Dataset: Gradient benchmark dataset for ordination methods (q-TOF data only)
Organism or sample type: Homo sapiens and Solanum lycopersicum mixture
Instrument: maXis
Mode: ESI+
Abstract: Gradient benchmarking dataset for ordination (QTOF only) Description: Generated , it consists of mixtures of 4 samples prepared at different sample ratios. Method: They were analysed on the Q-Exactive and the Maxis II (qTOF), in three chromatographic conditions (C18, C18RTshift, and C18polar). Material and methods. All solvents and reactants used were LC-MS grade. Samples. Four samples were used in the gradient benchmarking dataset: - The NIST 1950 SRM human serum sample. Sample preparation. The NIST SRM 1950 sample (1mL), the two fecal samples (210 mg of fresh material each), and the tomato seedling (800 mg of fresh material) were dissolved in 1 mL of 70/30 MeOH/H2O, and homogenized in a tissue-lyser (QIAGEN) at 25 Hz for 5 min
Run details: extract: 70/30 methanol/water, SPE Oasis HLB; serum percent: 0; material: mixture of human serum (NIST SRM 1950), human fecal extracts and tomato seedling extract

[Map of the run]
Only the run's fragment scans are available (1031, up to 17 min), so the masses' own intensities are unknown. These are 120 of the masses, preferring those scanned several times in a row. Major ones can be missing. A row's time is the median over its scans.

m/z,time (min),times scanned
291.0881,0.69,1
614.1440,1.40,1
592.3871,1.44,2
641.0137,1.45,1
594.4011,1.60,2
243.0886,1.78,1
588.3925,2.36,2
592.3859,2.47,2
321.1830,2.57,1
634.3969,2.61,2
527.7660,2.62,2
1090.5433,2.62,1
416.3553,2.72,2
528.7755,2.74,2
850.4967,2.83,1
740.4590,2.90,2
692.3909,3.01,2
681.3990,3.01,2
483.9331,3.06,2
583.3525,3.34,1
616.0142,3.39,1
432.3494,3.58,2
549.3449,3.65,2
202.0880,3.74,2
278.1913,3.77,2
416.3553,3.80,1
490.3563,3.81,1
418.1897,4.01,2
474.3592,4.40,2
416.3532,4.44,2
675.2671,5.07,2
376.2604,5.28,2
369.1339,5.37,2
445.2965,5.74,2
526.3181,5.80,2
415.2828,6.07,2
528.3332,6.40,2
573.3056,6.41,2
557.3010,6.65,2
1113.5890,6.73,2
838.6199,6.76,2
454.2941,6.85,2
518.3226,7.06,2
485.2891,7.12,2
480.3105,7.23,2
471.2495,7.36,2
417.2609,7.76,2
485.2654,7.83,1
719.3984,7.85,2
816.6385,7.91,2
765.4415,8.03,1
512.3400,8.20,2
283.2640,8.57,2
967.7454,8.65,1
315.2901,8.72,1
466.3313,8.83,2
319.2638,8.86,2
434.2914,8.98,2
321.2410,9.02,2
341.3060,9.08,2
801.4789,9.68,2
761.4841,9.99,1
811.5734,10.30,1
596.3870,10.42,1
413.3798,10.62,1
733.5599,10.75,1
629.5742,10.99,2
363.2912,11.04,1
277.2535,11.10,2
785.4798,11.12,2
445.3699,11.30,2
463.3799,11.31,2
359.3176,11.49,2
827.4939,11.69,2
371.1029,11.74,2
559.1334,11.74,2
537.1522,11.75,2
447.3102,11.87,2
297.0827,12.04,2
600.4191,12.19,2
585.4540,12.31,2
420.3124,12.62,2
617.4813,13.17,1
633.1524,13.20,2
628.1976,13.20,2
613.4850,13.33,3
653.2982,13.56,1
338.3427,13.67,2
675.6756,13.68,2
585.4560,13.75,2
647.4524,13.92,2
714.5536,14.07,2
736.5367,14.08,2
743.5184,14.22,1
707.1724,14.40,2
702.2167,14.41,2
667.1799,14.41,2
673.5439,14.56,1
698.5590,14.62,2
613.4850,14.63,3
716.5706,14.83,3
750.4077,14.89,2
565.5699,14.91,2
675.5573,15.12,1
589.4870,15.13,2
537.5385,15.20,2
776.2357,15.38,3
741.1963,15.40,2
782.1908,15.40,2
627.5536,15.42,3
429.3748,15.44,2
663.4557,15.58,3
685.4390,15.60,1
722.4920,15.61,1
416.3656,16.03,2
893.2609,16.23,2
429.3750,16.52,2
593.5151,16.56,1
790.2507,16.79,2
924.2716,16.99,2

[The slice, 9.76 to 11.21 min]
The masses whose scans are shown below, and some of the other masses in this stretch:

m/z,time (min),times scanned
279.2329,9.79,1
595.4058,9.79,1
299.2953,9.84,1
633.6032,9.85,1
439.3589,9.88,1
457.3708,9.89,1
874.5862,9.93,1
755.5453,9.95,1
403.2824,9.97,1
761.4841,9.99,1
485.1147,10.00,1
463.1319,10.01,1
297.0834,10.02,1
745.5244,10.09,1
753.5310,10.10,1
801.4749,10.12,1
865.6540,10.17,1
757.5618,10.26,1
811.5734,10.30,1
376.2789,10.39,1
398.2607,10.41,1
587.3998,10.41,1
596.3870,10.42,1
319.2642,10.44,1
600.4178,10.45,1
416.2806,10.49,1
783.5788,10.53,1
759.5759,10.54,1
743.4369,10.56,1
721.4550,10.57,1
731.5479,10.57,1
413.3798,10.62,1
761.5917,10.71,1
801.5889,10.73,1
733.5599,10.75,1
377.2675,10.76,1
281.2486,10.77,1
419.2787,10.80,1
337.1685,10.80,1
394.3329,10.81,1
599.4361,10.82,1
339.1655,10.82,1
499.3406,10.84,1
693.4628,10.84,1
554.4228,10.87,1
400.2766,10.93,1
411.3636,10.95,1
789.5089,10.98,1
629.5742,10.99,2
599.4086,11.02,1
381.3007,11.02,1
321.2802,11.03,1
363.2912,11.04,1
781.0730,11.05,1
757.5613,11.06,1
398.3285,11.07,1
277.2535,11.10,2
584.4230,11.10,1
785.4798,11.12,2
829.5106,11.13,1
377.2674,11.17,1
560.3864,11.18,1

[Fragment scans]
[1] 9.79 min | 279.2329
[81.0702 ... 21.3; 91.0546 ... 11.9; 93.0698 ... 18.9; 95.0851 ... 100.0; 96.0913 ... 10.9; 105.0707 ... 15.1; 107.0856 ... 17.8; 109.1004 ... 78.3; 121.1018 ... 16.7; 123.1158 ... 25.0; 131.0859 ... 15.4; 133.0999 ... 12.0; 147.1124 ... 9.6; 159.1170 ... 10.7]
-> Likely the lipid FA 18:3 (C18H30O2, [M+H]+). (p = 0.80).
Peaks: 131.0859 C10H11+ | 121.1018 C9H13+ | 109.1004 C8H13+ | 107.0856 C8H11+ | 105.0707 C8H9+ | 95.0851 C7H11+ | 93.0698 C7H9+ | 91.0546 C7H7+ | 81.0702 C6H9+

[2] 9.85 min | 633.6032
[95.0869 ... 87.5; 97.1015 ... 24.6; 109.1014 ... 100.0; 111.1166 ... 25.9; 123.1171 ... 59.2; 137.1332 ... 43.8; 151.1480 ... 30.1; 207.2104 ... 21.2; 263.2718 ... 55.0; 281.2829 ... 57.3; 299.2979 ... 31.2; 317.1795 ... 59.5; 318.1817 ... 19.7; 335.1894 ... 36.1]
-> Small ions: 151.1480 C11H19+, 137.1332 C10H17+, 123.1171 C9H15+, 111.1166 C8H15+, 109.1014 C8H13+, 97.1015 C7H13+. Formula: undetermined. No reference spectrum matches.

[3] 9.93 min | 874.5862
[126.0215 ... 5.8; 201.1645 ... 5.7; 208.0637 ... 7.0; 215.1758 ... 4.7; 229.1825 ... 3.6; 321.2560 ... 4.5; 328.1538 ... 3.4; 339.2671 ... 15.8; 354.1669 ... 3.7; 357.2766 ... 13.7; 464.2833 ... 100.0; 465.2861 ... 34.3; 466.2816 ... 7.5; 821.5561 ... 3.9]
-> Ion C50H84NO9S+, likely [M+H]+ of C50H83NO9S; structure open. (p = 0.86). Likely class: Steroids and steroid derivatives.
Possible structures for C50H83NO9S [M+H]+ (probability): CC(CCC(=O)OC1CCC2(C)C(CCC3C2CC(O)C2(C)C(C(C)CCC(=O)NCCS(=O)(=O)O)CCC32)C1)C1CCC2C3C(O)CC4CC(O)CCC4(C)C3CCC12C: 0.21 | CC(CCC(=O)OC1CCC2(C)C(C1)CC(O)C1C2CCC2(C)C(C(C)CCC(=O)NCCS(=O)(=O)O)CCC12)C1CCC2C3C(O)CC4CC(O)CCC4(C)C3CCC12C: 0.15 | CC(CCC(=O)OC1CCC2(C)C(CCC3C2CC(O)C2(C)C(C(C)CCC(=O)NCCS(=O)(=O)O)CCC32)C1)C1CCC2C3CCC4CC(O)CCC4(C)C3CC(O)C12C (in silico): 0.04 | CC(CCC(=O)OC1CC2CC(O)CCC2(C)C2CCC3(C)C(C(C)CCC(=O)NCCS(=O)(=O)O)CCC3C12)C1CCC2C3C(O)CC4CC(O)CCC4(C)C3CCC12C: 0.03 | other: 0.57
Peaks: 464.2833 C26H42NO4S+ | 339.2671 C24H35O+ | 208.0637 C7H14NO4S+ | 201.1645 C15H21+ | 126.0215 C2H8NO3S+

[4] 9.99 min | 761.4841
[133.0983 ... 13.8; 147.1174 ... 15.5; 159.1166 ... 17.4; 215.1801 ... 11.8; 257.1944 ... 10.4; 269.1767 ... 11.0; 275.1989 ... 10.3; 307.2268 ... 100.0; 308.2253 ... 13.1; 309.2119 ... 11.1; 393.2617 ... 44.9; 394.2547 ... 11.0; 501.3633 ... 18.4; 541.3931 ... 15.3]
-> Best ion formula, uncertain: C41H70NaO11+. (p = 0.62).
Peaks: 541.3931 C27H57O10+ | 393.2617 C21H38NaO5+ | 307.2268 C19H31O3+ | 275.1989 C16H28NaO2+ | 215.1801 C16H23+ | 159.1166 C12H15+ | 147.1174 C11H15+

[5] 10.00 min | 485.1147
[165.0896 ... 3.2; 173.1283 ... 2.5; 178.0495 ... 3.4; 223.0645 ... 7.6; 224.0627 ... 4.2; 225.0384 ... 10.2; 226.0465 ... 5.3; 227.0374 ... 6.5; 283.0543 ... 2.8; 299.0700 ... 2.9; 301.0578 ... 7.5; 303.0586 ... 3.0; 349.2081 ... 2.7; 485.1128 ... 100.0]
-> Best ion formula, uncertain: C23H21F3N2NaO3S+. Another ion of the same compound would help confirm this. (p = 0.88).
Peaks: 485.1128 C23H21F3N2NaO3S+ precursor | 173.1283 C8H17N2O2+

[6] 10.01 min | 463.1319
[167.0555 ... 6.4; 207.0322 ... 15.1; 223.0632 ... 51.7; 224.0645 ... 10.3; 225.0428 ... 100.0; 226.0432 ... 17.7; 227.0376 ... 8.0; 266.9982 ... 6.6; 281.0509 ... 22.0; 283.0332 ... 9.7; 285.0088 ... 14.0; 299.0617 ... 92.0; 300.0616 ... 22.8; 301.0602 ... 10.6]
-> Formula: undetermined. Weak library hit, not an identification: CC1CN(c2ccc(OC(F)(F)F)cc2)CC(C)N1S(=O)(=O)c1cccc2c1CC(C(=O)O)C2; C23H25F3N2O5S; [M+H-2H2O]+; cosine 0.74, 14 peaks.

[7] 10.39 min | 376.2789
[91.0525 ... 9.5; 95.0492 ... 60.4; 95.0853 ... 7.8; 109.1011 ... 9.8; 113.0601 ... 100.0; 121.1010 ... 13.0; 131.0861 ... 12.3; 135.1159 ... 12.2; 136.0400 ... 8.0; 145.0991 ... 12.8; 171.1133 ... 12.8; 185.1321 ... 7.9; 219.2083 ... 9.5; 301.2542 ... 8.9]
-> Small ions: 131.0861 C10H11+, 121.1010 C9H13+, 113.0601 C6H9O2+, 109.1011 C8H13+, 95.0853 C7H11+, 95.0492 C6H7O+. Formula: undetermined. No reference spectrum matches.

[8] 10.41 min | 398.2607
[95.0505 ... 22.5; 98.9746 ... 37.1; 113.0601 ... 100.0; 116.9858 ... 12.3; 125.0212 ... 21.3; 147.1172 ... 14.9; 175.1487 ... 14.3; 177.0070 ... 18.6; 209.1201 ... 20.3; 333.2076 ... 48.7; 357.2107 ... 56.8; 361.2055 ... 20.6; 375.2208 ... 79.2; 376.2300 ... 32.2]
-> Small ions: 147.1172 C11H15+, 113.0601 C6H9O2+. Formula: undetermined. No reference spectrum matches.

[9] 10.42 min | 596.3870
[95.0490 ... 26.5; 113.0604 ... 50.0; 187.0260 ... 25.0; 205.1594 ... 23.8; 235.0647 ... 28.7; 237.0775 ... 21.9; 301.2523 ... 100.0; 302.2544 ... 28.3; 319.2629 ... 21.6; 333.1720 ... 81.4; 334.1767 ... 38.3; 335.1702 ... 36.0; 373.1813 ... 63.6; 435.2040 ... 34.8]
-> Small ions: 113.0604 C6H9O2+. Formula: undetermined. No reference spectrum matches.

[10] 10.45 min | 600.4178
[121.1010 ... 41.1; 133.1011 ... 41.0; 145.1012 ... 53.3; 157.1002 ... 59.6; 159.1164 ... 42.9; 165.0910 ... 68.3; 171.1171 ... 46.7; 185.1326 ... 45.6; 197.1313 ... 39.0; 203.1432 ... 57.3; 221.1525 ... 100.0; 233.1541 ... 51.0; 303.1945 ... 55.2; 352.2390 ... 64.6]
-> Small ions: 171.1171 C13H15+, 159.1164 C12H15+, 145.1012 C11H13+, 133.1011 C10H13+, 121.1010 C9H13+. Formula: undetermined. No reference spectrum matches.

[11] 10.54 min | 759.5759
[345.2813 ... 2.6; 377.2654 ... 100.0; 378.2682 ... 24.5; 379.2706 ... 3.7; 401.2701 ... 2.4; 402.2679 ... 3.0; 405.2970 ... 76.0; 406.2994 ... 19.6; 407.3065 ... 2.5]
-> Formula candidates: C41H79N2O10+ 0.18. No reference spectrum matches.

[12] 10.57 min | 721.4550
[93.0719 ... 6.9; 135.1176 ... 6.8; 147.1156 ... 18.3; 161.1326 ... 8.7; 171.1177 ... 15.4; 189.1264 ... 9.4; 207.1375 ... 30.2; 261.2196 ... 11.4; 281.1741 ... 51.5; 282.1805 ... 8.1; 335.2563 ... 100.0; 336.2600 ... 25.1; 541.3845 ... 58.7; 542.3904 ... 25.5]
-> Small ions: 171.1177 C13H15+, 161.1326 C12H17+, 135.1176 C10H15+. Formula: undetermined. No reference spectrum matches.

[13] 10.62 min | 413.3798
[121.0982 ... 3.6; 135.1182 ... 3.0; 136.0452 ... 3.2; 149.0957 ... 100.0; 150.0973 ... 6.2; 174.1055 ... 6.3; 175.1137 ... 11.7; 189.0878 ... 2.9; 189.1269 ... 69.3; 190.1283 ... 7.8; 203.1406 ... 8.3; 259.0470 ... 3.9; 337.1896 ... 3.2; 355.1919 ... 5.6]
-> [M+H-H2O]+ of C29H50O2; probably alpha-Tocopherol, Cc1c(C)c2c(c(C)c1O)CCC(C)(CCCC(C)CCCC(C)CCCC(C)C)O2 or a near isomer. This scan alone may not settle the call. (p = 0.87).
Peaks: 189.1269 C13H17O+ | 149.0957 C10H13O+

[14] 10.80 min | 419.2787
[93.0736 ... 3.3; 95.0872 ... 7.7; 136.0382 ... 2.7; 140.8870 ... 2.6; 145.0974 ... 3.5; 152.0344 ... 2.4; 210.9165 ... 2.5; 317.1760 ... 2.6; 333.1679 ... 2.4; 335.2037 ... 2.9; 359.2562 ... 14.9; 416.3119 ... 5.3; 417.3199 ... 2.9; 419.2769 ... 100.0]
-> Losses from the precursor: C2H4O2 to 359.2562. Small ions: 145.0974 C6H13N2O2+. Formula: undetermined. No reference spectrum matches.

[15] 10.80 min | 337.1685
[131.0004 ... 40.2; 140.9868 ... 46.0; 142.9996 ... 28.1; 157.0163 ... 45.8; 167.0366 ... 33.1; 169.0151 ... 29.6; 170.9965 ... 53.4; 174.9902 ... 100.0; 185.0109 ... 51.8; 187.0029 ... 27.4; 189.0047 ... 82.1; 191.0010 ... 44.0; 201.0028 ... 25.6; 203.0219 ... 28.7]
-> Reads as metal adduct ion. (p = 0.71)

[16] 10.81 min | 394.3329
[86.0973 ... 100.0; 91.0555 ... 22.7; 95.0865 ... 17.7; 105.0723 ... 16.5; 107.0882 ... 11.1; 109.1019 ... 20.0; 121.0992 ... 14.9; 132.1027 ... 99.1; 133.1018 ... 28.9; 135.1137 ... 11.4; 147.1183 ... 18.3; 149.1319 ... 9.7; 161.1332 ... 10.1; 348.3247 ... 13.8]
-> Likely the lipid FA 18:2 amide of leucine (C24H43NO3, [M+H]+). (p = 0.87).
Peaks: 348.3247 C23H42NO+ (CH2O2 lost) | 161.1332 C12H17+ | 149.1319 C11H17+ | 133.1018 C10H13+ | 132.1027 C6H14NO2+ | 109.1019 C8H13+ | 95.0865 C7H11+ | 86.0973 C5H12N+

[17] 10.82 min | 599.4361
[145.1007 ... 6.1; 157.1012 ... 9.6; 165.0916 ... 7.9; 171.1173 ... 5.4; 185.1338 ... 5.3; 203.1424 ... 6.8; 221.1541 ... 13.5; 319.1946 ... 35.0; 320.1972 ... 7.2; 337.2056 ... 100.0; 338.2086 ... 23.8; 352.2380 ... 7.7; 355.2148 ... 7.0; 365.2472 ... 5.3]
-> Small ions: 171.1173 C13H15+, 165.0916 C10H13O2+, 157.1012 C12H13+, 145.1007 C11H13+. Formula: undetermined. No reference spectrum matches.

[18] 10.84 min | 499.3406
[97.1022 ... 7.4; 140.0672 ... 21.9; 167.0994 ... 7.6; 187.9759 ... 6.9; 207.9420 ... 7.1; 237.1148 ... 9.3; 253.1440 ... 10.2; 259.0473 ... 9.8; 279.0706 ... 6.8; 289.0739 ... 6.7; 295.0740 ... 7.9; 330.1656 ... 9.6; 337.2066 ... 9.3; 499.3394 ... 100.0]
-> Best ion formula, uncertain: C29H48NaO5+. This scan alone may not settle the call.

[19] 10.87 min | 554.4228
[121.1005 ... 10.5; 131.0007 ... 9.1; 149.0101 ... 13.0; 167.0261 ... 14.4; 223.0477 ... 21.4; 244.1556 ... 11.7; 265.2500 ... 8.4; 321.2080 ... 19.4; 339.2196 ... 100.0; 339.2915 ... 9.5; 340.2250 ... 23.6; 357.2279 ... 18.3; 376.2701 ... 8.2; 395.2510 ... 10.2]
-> Small ions: 121.1005 C9H13+. Formula: undetermined. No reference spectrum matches.

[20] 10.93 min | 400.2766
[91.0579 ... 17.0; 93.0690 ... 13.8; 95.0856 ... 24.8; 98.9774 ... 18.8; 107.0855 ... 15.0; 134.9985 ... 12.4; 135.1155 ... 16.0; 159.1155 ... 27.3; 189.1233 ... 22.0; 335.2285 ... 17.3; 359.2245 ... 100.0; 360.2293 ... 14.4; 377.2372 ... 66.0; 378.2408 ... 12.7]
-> Small ions: 107.0855 C8H11+, 95.0856 C7H11+. Formula: undetermined. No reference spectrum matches.

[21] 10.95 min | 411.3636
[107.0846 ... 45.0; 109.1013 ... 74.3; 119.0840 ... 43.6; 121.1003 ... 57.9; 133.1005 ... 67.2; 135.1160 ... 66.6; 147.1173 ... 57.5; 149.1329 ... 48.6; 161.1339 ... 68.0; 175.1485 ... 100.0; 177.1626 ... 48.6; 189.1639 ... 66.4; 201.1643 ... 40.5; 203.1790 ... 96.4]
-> Ion C29H47O+, likely [M+H]+ of C29H46O; structure open. (p = 0.83). Likely class: Prenol lipids.
Possible structures for C29H46O [M+H]+ (probability): CC1(C)CCC2CCC3(C)C(=CCC4C5(C)CCC(=O)C(C)(C)C5CCC43C)C2C1: 0.26 | CC1CCC2(C)CCC3(C)C(=CCC4C5(C)CCC(=O)C(C)C5CCC43C)C2C1C: 0.03 | other: 0.71
Peaks: 203.1790 C15H23+ | 201.1643 C15H21+ | 189.1639 C14H21+ | 175.1485 C13H19+ | 149.1329 C11H17+ | 147.1173 C11H15+ | 135.1160 C10H15+ | 133.1005 C10H13+ | 121.1003 C9H13+ | 109.1013 C8H13+ | 107.0846 C8H11+

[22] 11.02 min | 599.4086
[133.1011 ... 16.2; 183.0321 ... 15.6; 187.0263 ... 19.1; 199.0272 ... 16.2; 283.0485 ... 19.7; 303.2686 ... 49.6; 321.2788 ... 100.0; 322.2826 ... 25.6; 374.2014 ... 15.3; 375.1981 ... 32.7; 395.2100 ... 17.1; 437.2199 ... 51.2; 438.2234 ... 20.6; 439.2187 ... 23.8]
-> Small ions: 133.1011 C10H13+. Formula: undetermined. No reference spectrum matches.

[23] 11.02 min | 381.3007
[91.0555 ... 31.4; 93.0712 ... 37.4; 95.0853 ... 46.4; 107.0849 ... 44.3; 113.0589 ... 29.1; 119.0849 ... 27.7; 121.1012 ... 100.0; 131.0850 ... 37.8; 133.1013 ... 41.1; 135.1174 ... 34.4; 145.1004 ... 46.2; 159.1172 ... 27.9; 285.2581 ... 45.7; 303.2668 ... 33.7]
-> Ion C23H41O4+, likely [M+H]+ of C23H40O4; structure open. (p = 0.70).
Peaks: 285.2581 C21H33+ | 159.1172 C12H15+ | 145.1004 C11H13+ | 135.1174 C10H15+ | 133.1013 C10H13+ | 131.0850 C10H11+ | 121.1012 C9H13+ | 119.0849 C9H11+ | 113.0589 C6H9O2+ | 107.0849 C8H11+ | 95.0853 C7H11+

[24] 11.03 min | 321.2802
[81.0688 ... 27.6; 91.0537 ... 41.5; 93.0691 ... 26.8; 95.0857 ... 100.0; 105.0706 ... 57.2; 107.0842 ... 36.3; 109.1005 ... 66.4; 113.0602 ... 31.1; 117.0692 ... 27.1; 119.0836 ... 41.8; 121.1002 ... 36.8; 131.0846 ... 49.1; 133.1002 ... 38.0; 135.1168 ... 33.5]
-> Best ion formula, uncertain: C21H37O2+. This scan alone may not settle the call. (p = 0.78).
Peaks: 135.1168 C10H15+ | 117.0692 C9H9+ | 113.0602 C6H9O2+ | 109.1005 C8H13+ | 105.0706 C8H9+ | 95.0857 C7H11+ | 93.0691 C7H9+ | 91.0537 C7H7+

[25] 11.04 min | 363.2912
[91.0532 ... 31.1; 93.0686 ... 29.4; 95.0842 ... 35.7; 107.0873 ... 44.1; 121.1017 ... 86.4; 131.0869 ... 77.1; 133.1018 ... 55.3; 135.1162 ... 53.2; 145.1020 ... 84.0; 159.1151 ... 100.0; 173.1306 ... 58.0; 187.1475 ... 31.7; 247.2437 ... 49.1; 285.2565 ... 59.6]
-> Elutes with scan 23, and the two masses fit one molecule, C23H40O4, as [M+H]+ there and [M+H-H2O]+ here. That would make the ion C23H39O3+.

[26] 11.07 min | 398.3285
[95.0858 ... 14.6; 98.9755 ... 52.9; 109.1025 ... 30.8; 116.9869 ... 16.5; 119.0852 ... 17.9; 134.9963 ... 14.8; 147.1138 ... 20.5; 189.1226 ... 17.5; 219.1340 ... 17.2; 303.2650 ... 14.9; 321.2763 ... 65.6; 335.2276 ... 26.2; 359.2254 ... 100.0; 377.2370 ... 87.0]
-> Elutes with scan 23, and together they fit one molecule, C23H40O4, as [M+H]+ there and [M+NH4]+ here. The ion is then C23H44NO4+.

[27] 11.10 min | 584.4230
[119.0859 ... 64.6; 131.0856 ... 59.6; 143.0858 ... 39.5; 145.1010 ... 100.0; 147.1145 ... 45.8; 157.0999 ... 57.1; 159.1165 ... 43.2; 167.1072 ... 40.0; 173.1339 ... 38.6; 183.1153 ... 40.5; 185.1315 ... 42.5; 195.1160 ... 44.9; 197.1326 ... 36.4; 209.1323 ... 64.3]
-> Small ions: 167.1072 C10H15O2+, 159.1165 C12H15+, 145.1010 C11H13+, 143.0858 C11H11+, 131.0856 C10H11+, 119.0859 C9H11+. Formula: undetermined. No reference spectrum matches.

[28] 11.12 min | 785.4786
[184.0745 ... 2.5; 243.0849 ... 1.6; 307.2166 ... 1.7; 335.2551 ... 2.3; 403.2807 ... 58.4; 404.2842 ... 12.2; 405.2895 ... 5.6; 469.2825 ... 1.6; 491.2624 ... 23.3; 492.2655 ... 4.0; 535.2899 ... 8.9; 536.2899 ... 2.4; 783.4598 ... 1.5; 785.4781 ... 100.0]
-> Best ion formula, uncertain: C43H71NaO9P+. Another ion of the same compound would help confirm this. (p = 0.56).
Peaks: 785.4781 C43H71NaO9P+ precursor | 403.2807 C23H40NaO4+

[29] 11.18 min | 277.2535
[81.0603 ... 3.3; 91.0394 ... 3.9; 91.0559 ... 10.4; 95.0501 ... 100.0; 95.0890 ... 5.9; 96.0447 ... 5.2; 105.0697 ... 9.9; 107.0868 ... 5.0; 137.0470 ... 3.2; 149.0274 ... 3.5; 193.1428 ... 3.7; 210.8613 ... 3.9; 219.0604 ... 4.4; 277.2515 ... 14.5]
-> Ion C19H33O+, likely [M+H]+ of C19H32O; structure open. This scan alone may not settle the call. (p = 0.90).
Possible structures for C19H32O [M+H]+ (probability): 3-tridecylphenol, CCCCCCCCCCCCCc1cccc(O)c1: 0.34 | 2-[(E)-pentadec-1-enyl]furan, CCCCCCCCCCCCCC=Cc1ccco1: 0.09 | other: 0.57
Peaks: 277.2515 C19H33O+ precursor | 105.0697 C8H9+ | 95.0501 C6H7O+

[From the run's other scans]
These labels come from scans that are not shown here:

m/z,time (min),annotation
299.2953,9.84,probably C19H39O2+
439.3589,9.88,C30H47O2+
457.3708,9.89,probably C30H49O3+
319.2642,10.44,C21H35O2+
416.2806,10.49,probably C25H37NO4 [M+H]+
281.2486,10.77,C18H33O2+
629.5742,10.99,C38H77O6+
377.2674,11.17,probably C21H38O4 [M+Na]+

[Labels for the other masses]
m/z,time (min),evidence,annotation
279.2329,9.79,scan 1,"likely FA 18:3, C18H30O2 [M+H]+"
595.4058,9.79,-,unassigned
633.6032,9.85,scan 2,unassigned
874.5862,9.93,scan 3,probably C50H83NO9S [M+H]+
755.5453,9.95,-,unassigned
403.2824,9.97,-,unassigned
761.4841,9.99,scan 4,tentatively C41H70NaO11+
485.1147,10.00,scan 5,tentatively C23H21F3N2NaO3S+
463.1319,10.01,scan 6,unassigned
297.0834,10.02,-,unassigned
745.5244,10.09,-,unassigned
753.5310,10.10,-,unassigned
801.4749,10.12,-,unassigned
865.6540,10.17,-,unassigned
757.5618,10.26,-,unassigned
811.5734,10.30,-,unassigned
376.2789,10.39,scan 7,unassigned
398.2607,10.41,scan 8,unassigned
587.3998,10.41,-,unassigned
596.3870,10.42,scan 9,unassigned
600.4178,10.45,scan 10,unassigned
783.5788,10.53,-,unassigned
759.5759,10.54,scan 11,unassigned
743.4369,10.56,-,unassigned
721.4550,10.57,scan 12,unassigned
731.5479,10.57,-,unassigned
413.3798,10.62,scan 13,"likely alpha-Tocopherol or an isomer, C29H50O2 [M+H-H2O]+"
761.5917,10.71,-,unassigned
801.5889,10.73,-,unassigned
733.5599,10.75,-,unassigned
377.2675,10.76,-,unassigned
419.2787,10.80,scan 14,unassigned
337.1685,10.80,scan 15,probably a metal adduct ion
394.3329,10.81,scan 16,"likely FA 18:2 amide of leucine, C24H43NO3 [M+H]+"
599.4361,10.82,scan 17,unassigned
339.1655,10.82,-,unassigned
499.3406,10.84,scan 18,tentatively C29H48NaO5+
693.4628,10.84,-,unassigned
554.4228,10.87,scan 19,unassigned
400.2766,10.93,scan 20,unassigned
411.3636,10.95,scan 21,probably C29H46O [M+H]+
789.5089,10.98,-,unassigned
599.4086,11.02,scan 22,unassigned
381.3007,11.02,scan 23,probably C23H40O4 [M+H]+
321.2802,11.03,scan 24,tentatively C21H37O2+
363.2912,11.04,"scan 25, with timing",probably [M+H-H2O]+ of the molecule that gives 381.3007 (C23H40O4)
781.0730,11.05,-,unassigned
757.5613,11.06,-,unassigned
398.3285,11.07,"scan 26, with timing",probably [M+NH4]+ of the molecule that gives 381.3007 (C23H40O4)
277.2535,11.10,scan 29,probably C19H32O [M+H]+
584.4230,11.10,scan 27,unassigned
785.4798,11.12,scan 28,tentatively C43H71NaO9P+
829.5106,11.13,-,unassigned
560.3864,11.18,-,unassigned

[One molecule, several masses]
- At 11.02 min, 3 masses probably come from one molecule, C23H40O4: 381.3007 [M+H]+, 398.3285 [M+NH4]+ and 363.2912 [M+H-H2O]+.